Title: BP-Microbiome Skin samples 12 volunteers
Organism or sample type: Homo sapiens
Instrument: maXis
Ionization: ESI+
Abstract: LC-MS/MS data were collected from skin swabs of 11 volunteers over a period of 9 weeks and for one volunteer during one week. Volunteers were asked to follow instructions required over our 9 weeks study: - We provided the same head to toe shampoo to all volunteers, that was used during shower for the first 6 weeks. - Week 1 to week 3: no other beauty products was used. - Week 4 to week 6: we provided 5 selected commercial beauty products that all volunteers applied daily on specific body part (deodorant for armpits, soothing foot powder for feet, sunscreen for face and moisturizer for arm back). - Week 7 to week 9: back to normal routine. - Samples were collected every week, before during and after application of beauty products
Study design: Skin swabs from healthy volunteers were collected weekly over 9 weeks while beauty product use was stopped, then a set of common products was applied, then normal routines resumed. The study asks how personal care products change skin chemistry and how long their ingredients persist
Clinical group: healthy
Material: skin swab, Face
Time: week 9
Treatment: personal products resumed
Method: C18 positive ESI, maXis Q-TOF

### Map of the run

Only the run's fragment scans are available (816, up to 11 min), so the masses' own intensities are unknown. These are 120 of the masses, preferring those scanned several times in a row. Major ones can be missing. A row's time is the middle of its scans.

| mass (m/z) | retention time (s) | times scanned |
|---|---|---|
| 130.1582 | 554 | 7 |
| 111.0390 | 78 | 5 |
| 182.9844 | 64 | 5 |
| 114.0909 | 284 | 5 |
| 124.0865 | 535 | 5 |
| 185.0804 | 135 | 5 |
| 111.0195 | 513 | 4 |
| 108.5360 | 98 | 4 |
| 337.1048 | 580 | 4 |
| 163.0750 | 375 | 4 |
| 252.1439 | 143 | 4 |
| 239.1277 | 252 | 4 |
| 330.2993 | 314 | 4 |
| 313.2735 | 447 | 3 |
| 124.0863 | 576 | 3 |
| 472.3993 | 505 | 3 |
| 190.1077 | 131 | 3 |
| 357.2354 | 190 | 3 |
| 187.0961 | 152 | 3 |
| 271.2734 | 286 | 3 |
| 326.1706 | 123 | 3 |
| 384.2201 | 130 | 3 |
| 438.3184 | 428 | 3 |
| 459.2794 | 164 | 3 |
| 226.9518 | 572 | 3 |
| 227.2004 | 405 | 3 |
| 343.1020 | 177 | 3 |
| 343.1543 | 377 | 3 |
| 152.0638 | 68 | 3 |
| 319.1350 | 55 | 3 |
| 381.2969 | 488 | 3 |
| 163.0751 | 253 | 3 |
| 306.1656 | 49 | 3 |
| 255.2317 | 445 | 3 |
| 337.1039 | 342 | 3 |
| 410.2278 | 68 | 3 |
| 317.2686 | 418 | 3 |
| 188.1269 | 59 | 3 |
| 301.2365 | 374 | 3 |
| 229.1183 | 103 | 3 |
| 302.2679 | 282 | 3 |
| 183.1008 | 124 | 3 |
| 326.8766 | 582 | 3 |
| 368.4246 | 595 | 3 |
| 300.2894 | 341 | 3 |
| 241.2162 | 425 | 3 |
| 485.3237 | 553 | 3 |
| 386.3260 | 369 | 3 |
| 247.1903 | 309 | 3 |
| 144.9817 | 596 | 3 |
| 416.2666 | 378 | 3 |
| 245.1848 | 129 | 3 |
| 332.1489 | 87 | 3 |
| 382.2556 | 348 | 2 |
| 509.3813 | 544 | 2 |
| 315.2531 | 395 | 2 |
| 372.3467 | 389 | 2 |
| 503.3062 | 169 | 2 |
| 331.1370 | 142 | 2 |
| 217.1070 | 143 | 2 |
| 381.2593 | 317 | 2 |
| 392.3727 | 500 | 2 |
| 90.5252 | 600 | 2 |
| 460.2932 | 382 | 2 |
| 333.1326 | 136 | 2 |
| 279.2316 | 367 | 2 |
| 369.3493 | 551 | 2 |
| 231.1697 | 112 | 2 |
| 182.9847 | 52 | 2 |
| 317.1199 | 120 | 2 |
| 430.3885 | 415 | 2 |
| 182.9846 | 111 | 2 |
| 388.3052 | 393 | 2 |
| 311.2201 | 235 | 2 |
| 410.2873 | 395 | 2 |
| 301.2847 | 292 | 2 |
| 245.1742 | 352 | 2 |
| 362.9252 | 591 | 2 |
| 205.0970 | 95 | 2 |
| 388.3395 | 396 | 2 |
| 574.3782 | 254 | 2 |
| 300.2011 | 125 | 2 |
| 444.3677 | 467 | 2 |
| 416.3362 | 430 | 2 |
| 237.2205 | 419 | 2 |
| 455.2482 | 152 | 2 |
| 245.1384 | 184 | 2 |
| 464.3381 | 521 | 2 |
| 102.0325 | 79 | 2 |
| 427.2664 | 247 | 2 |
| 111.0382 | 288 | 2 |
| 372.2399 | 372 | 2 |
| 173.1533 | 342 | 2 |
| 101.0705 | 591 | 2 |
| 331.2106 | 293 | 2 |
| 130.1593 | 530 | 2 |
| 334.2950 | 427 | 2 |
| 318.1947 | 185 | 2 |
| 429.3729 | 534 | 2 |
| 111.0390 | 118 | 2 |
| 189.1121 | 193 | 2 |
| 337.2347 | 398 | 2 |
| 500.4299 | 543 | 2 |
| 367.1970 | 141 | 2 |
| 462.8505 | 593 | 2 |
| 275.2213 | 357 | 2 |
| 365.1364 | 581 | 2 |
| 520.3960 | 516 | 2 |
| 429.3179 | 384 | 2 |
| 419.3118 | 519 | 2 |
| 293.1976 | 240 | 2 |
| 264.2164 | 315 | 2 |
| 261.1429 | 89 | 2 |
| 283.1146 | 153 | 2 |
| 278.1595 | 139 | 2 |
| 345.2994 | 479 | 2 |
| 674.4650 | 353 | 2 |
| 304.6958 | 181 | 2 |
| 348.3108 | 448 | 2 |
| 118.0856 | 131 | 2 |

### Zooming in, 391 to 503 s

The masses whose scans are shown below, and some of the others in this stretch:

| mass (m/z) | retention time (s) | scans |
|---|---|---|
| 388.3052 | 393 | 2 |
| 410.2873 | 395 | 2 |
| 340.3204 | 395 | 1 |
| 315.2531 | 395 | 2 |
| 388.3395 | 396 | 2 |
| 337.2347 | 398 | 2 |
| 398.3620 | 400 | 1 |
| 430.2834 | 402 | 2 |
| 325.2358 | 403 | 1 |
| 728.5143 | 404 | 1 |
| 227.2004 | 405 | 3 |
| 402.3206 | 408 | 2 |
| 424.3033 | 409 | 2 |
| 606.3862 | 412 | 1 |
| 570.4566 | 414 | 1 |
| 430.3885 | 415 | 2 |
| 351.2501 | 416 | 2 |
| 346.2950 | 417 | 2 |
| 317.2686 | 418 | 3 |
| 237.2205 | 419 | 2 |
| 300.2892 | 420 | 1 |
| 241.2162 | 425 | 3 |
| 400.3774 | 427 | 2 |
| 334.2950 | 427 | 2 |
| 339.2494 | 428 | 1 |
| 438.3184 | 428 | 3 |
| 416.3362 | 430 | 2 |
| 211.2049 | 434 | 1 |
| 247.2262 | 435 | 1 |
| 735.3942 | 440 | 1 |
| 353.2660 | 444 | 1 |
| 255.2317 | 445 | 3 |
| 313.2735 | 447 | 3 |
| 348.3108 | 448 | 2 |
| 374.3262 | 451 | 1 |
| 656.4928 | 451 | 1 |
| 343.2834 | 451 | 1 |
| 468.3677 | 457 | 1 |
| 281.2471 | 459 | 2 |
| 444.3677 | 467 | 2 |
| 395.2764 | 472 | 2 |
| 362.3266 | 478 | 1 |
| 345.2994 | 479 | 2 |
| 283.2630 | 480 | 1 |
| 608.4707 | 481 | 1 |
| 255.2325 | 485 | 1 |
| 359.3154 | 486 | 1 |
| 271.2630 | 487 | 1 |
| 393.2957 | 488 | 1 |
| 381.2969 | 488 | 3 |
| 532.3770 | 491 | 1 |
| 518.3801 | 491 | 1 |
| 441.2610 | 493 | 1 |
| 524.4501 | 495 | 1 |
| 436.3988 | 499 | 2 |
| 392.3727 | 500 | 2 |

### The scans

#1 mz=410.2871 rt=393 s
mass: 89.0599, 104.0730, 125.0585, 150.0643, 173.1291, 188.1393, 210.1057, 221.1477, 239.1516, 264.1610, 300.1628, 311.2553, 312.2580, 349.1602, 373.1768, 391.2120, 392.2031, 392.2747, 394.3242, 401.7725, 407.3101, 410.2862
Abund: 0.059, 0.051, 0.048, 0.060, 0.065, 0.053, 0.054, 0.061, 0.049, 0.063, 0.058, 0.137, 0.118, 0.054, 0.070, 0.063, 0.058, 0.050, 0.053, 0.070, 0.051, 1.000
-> Mass differences fit H2O to 392.2747. Fragments with one fitting formula: 89.0599 C4H9O2+. No formula scored well. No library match.

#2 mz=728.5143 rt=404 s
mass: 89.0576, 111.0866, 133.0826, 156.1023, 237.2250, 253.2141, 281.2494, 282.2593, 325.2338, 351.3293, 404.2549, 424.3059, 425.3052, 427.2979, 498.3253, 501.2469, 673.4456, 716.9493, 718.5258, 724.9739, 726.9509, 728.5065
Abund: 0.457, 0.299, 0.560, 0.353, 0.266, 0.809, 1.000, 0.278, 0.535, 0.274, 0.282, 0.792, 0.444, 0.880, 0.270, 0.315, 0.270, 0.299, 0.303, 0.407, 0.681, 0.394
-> Best ion formula, uncertain: C36H74NO13+. The call may need more than this one scan. Some main peaks are unassigned, so the spectrum may be mixed.

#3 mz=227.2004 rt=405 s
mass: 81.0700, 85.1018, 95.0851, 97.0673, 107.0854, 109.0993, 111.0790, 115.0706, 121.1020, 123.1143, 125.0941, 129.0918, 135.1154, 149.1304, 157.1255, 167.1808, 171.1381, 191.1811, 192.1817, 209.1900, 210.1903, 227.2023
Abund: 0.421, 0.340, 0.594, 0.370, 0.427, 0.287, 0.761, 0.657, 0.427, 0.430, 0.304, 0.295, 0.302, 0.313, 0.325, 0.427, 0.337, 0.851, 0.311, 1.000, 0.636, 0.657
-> Ion formula C14H27O2+; adduct and structure open. Some main peaks are unassigned, so the spectrum may be mixed.

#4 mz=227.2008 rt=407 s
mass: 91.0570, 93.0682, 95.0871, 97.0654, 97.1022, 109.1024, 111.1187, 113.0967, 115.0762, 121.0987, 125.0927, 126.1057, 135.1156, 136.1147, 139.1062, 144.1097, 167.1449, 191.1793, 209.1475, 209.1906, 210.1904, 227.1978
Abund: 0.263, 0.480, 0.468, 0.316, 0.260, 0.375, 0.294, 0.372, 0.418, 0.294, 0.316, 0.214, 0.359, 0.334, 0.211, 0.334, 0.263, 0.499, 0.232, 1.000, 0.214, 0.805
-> Mass differences fit H2O to 209.1906, 2 H2O to 191.1793. Fragments with one fitting formula: 115.0762 C6H11O2+, 109.1024 C8H13+, 97.1022 C7H13+. No formula scored well. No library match.

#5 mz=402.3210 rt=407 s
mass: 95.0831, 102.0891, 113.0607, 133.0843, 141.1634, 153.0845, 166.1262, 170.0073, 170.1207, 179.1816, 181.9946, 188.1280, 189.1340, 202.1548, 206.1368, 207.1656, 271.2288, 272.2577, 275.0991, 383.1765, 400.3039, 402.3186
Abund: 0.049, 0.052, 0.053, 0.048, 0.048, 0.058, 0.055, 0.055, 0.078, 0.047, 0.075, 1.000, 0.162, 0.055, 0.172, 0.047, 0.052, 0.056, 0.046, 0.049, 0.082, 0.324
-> Best ion formula, uncertain: C20H45NNaO5+. Another ion of the same compound would help confirm this. Estimated probability 0.51.
Annotated peaks: 113.0607 = C6H9O2+; 141.1634 = C10H21+; 188.1280 = C9H18NO3+; 206.1368 = C9H20NO4+; 272.2577 = C16H34NO2+; 402.3186 = C20H45NNaO5+ precursor

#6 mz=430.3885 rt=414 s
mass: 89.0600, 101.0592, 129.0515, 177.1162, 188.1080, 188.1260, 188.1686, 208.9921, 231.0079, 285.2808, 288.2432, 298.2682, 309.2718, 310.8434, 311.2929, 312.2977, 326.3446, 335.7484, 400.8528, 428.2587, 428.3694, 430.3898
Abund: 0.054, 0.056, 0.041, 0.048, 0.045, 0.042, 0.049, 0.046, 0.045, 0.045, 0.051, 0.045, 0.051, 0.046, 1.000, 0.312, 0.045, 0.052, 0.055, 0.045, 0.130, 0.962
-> [M]+ of C25H52NO4; a weak lead is bis(2-hydroxyethyl)-methyl-(2-octadecanoyloxyethyl)azanium, CCCCCCCCCCCCCCCCCC(=O)OCC[N+](C)(CCO)CCO or something close to it. This scan alone may not settle the call. Estimated probability 0.56.
Annotated peaks: 101.0592 = C5H9O2+; 285.2808 = C18H37O2+; 311.2929 = C20H39O2+; 430.3898 = C25H52NO4+ precursor

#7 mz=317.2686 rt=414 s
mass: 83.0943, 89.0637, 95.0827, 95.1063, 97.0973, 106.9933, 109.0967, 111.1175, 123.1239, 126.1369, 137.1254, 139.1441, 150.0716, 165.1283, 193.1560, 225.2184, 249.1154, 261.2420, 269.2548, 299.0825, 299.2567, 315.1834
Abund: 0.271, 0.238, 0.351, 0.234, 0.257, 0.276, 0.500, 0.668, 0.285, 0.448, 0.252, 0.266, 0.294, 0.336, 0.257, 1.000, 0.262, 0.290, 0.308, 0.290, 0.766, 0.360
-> Ion formula C18H37O4+; adduct and structure open. Some main peaks are unassigned, so the spectrum may be mixed.

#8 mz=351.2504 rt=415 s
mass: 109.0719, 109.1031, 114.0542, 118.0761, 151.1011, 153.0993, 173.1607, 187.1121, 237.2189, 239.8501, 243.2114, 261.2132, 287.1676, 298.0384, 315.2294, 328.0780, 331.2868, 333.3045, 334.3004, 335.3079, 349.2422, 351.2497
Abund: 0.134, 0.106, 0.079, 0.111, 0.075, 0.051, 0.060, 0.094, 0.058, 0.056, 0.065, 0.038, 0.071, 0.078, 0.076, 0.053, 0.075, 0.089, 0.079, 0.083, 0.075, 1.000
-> Ion formula C19H36NaO4+; adduct and structure open. Another ion of the same compound would help confirm this.

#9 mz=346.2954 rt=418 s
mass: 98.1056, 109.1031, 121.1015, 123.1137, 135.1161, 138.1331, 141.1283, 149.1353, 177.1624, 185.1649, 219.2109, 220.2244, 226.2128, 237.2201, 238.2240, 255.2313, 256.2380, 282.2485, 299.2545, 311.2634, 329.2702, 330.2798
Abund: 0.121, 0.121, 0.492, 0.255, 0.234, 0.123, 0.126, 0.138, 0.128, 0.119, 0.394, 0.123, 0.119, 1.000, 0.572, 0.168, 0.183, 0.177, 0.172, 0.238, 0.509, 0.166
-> Best ion formula, uncertain: C19H40NO4+. Some main peaks are unassigned, so the spectrum may be mixed.

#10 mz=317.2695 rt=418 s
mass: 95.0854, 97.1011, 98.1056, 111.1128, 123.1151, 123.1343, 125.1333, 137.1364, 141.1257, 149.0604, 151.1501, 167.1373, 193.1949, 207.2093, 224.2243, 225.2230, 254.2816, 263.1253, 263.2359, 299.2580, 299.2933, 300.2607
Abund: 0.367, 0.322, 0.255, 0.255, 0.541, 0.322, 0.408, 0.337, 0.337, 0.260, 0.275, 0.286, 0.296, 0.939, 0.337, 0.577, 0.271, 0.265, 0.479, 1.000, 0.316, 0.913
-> Best ion formula, uncertain: C18H37O4+. Some main peaks are unassigned, so the spectrum may be mixed.

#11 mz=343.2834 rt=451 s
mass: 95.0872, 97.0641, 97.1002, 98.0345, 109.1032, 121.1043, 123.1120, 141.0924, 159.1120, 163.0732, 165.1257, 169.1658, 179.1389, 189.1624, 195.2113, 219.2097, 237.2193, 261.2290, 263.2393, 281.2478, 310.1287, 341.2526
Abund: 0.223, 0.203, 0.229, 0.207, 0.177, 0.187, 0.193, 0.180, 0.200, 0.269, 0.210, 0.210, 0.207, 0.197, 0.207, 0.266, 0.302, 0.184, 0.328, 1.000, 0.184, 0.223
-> Best ion formula, uncertain: C20H39O4+. Some main peaks are unassigned, so the spectrum may be mixed.

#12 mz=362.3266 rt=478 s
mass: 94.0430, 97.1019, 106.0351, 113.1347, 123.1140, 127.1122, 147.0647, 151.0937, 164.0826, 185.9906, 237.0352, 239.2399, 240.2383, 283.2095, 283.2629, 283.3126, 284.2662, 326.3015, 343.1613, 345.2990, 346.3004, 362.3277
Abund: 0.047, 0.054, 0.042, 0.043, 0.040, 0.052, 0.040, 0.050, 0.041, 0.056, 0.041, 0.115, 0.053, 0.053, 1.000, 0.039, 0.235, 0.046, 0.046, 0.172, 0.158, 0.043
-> Ion C20H44NO4+, likely [M+NH4]+ of C20H40O4; structure open. Estimated probability 0.75. Class: Fatty Acyls.
Annotated peaks: 97.1019 = C7H13+; 127.1122 = C8H15O+; 147.0647 = C6H11O4+; 283.2629 = C18H35O2+; 345.2990 = C20H41O4+ (NH3 lost); 362.3277 = C20H44NO4+ precursor
Candidates for C20H40O4 [M+NH4]+, with the chance of each: 2-(2-hydroxyethoxy)ethyl hexadecanoate, CCCCCCCCCCCCCCCC(=O)OCCOCCO: 0.44; 14-(1-hydroxyethoxy)-3,3,14-trimethylpentadecanoic acid, CC(O)OC(C)(C)CCCCCCCCCCC(C)(C)CC(=O)O: 0.05; other: 0.51

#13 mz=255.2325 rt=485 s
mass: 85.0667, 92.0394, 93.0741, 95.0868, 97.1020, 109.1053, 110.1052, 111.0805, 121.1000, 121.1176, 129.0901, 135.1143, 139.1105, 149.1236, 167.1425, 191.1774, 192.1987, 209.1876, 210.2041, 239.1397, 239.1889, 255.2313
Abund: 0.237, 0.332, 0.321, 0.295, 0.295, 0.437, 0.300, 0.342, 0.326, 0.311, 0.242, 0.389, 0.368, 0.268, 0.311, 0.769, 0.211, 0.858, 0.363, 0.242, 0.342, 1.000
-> Ion formula C16H31O2+; adduct and structure open. Some main peaks are unassigned, so the spectrum may be mixed.

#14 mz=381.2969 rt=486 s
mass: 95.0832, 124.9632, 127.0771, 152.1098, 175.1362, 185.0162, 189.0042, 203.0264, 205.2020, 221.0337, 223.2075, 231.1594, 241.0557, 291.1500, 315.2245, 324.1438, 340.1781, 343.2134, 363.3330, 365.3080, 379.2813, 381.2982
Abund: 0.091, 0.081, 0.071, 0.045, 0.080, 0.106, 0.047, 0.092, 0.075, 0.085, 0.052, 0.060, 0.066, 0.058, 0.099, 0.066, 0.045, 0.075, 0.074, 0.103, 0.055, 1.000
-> Ion formula C21H42NaO4+; adduct and structure open. Another ion of the same compound would help confirm this.

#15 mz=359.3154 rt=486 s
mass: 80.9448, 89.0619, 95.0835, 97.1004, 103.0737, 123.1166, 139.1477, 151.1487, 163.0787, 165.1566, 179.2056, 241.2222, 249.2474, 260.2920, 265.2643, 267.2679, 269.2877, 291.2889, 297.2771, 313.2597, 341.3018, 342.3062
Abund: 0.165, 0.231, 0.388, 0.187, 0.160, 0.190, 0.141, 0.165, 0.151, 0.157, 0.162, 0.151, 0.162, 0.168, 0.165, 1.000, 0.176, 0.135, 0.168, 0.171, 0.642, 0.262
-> Ion formula C21H43O4+; adduct and structure open. Some main peaks are unassigned, so the spectrum may be mixed.

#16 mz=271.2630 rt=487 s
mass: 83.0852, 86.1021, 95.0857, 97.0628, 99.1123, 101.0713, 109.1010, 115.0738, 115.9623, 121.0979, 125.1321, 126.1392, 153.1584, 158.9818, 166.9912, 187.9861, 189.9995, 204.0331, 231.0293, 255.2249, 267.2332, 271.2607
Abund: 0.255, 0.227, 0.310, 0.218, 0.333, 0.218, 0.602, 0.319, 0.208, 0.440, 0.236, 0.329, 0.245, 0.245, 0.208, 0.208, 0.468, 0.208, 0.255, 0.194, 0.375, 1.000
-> Best ion formula, uncertain: C17H35O2+. Some main peaks are unassigned, so the spectrum may be mixed.

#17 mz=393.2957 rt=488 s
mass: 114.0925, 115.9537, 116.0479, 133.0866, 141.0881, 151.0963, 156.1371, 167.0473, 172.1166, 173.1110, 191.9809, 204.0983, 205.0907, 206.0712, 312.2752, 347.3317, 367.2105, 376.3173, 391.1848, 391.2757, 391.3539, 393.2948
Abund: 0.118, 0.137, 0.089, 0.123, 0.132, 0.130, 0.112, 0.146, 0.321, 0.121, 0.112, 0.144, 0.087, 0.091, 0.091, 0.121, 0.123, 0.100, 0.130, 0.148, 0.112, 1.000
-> Fragments with one fitting formula: 114.0925 C6H12NO+. No formula scored well. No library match.

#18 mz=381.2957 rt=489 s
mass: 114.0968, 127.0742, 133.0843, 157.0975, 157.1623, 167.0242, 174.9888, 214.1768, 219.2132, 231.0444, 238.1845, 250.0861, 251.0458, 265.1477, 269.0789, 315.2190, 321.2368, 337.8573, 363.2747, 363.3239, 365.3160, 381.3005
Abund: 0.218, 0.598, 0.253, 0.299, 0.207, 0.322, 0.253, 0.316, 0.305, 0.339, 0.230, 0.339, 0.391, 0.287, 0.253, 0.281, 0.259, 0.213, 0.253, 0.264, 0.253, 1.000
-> Best ion formula, uncertain: C21H42NaO4+. Another ion of the same compound would help confirm this. Some main peaks are unassigned, so the spectrum may be mixed.

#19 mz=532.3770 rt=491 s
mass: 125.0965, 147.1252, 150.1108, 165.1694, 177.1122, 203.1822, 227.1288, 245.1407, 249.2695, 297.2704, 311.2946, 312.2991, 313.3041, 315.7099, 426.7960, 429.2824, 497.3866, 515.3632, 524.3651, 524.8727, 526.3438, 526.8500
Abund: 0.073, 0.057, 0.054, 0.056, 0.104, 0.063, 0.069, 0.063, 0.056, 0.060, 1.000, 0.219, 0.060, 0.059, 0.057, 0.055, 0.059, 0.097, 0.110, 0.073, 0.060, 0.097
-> Fragments with one fitting formula: 147.1252 C5H15N4O+. Ranked ion formulas (unconfirmed): C28H55NO6P+, score 0.23. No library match.

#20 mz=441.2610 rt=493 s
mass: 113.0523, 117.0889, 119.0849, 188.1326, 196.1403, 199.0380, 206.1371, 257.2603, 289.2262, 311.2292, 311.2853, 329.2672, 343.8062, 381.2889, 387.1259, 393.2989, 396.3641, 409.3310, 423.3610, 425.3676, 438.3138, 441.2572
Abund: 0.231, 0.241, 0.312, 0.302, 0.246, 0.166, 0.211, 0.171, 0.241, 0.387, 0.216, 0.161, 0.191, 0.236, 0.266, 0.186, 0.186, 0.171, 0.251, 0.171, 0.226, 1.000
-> Best ion formula, uncertain: C25H38NaO5+. Another ion of the same compound would help confirm this. Some main peaks are unassigned, so the spectrum may be mixed.

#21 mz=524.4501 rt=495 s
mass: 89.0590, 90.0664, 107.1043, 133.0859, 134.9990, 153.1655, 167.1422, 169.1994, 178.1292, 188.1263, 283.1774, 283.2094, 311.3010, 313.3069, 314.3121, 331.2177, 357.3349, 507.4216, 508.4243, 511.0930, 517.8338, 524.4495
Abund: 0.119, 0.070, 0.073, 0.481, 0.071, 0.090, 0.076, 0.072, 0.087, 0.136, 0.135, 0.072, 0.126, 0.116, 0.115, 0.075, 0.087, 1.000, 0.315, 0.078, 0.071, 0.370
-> Ion C28H62NO7+, likely [M+NH4]+ of C28H58O7; structure open. This scan alone may not settle the call. Estimated probability 0.70.
Annotated peaks: 167.1422 = C11H19O+; 188.1263 = C9H18NO3+; 507.4216 = C28H59O7+ (NH3 lost); 524.4495 = C28H62NO7+ precursor
Candidates for C28H58O7 [M+NH4]+, with the chance of each: CCCCCCCCCCCCCCCCOCCOCCOCCOCCOCCOCCO: 0.29; other: 0.71

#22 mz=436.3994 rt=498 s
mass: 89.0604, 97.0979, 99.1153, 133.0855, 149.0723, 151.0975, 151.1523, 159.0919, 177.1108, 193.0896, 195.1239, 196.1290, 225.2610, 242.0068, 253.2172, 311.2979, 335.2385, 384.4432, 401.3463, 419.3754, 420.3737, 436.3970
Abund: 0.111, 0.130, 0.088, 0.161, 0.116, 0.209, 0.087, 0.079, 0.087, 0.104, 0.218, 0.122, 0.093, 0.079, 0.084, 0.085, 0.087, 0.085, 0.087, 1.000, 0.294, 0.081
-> Best ion formula, uncertain: C24H54NO5+. Estimated probability 0.65.
Annotated peaks: 99.1153 = C7H15+; 151.0975 = C6H15O4+; 195.1239 = C8H19O5+; 419.3754 = C24H51O5+ (NH3 lost); 436.3970 = C24H54NO5+ precursor
Candidates for C24H50O5 [M+NH4]+, with the chance of each: 2-[2-[2-(2-hexadecoxyethoxy)ethoxy]ethoxy]ethanol, CCCCCCCCCCCCCCCCOCCOCCOCCOCCO: 0.48; other: 0.52

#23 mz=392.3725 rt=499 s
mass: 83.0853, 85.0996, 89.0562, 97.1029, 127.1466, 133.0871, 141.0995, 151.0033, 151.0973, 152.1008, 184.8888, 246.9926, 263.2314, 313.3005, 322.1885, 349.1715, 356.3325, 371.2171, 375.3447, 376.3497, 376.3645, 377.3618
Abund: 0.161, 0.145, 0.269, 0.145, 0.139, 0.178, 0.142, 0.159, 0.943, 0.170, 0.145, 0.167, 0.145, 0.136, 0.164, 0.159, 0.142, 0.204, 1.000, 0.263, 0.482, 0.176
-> Best ion formula, uncertain: C22H50NO4+. This scan alone may not settle the call. Some main peaks are unassigned, so the spectrum may be mixed.

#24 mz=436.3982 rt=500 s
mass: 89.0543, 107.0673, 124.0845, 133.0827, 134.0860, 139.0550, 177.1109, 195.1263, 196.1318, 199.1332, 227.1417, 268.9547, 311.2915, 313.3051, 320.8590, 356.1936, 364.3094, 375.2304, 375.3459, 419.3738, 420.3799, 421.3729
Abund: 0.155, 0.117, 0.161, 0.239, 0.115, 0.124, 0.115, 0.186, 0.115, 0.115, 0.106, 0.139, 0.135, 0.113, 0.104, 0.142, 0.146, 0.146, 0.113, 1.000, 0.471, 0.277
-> Best ion formula, uncertain: C24H54NO5+. This scan alone may not settle the call.

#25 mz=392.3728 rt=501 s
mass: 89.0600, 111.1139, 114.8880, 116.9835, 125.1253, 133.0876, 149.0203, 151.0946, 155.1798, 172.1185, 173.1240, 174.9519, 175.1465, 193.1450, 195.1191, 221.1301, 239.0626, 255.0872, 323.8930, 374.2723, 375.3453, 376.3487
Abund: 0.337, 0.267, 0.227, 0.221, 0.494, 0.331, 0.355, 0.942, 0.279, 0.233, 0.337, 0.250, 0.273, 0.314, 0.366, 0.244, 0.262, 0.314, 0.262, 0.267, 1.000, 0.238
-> Best ion formula, uncertain: C22H50NO4+. This scan alone may not settle the call. Some main peaks are unassigned, so the spectrum may be mixed.

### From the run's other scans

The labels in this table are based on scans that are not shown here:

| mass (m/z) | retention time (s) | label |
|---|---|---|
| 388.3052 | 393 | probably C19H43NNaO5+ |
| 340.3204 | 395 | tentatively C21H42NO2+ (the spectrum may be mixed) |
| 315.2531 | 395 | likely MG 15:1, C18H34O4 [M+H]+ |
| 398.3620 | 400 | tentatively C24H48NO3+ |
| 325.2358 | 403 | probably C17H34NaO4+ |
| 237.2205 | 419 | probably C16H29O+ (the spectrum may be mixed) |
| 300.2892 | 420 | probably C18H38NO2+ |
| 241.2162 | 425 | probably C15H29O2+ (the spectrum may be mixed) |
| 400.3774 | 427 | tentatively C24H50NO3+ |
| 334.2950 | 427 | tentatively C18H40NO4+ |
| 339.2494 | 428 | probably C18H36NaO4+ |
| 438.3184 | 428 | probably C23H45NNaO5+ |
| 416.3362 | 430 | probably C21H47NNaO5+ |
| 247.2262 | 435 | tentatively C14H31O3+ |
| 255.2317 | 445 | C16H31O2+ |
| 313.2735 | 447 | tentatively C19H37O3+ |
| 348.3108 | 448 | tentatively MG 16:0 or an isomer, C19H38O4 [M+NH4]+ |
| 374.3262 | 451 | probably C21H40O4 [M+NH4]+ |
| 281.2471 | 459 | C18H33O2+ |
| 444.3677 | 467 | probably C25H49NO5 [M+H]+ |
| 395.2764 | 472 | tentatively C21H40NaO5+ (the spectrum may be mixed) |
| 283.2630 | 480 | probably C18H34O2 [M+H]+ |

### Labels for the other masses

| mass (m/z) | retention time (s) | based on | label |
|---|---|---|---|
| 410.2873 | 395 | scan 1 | unknown |
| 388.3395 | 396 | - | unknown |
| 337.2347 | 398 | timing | probably [M+Na]+ of the molecule that gives 315.2531 (likely MG 15:1) |
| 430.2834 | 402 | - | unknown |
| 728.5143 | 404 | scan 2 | tentatively C36H74NO13+ (the spectrum may be mixed) |
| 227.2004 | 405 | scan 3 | probably C14H27O2+ (the spectrum may be mixed) |
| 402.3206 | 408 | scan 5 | tentatively C20H45NNaO5+ |
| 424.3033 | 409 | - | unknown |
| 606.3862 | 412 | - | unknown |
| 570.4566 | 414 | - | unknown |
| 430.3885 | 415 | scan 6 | tentatively bis(2-hydroxyethyl)-methyl-(2-octadecanoyloxyethyl)azanium or an isomer, C25H52NO4 [M]+, usually a lab contaminant |
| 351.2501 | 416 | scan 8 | probably C19H36NaO4+ |
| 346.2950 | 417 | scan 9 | tentatively C19H40NO4+ (the spectrum may be mixed) |
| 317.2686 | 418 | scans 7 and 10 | probably C18H37O4+ (the spectrum may be mixed) |
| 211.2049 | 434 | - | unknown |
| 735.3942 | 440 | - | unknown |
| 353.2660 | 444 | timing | probably [M+Na]+ of the molecule that gives 348.3108 (tentatively MG 16:0 or an isomer) |
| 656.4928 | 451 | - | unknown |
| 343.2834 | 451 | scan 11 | tentatively C20H39O4+ (the spectrum may be mixed) |
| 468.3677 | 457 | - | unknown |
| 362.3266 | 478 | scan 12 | probably C20H40O4 [M+NH4]+ |
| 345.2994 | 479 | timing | probably [M+H]+ of the molecule that gives 362.3266 (C20H40O4) |
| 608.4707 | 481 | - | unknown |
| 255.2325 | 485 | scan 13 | probably C16H31O2+ (the spectrum may be mixed) |
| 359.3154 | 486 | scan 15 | probably C21H43O4+ (the spectrum may be mixed) |
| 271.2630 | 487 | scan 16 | tentatively C17H35O2+ (the spectrum may be mixed) |
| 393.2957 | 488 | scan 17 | unknown |
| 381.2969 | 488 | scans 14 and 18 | probably C21H42NaO4+ |
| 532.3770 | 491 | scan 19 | unknown |
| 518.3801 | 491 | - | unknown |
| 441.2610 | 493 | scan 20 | tentatively C25H38NaO5+ (the spectrum may be mixed) |
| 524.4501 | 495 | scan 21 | probably C28H58O7 [M+NH4]+ |
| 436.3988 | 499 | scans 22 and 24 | tentatively C24H54NO5+ |
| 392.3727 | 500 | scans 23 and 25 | tentatively C22H50NO4+ (the spectrum may be mixed) |

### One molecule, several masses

- At 395 s, 2 masses probably come from one molecule, likely MG 15:1 (C18H34O4): 315.2531 [M+H]+ and 337.2347 [M+Na]+.
- At 448 s, 2 masses probably come from one molecule, tentatively MG 16:0 or an isomer (C19H38O4): 348.3108 [M+NH4]+ and 353.2660 [M+Na]+.
- At 478 s, 2 masses probably come from one molecule, C20H40O4: 362.3266 [M+NH4]+ and 345.2994 [M+H]+.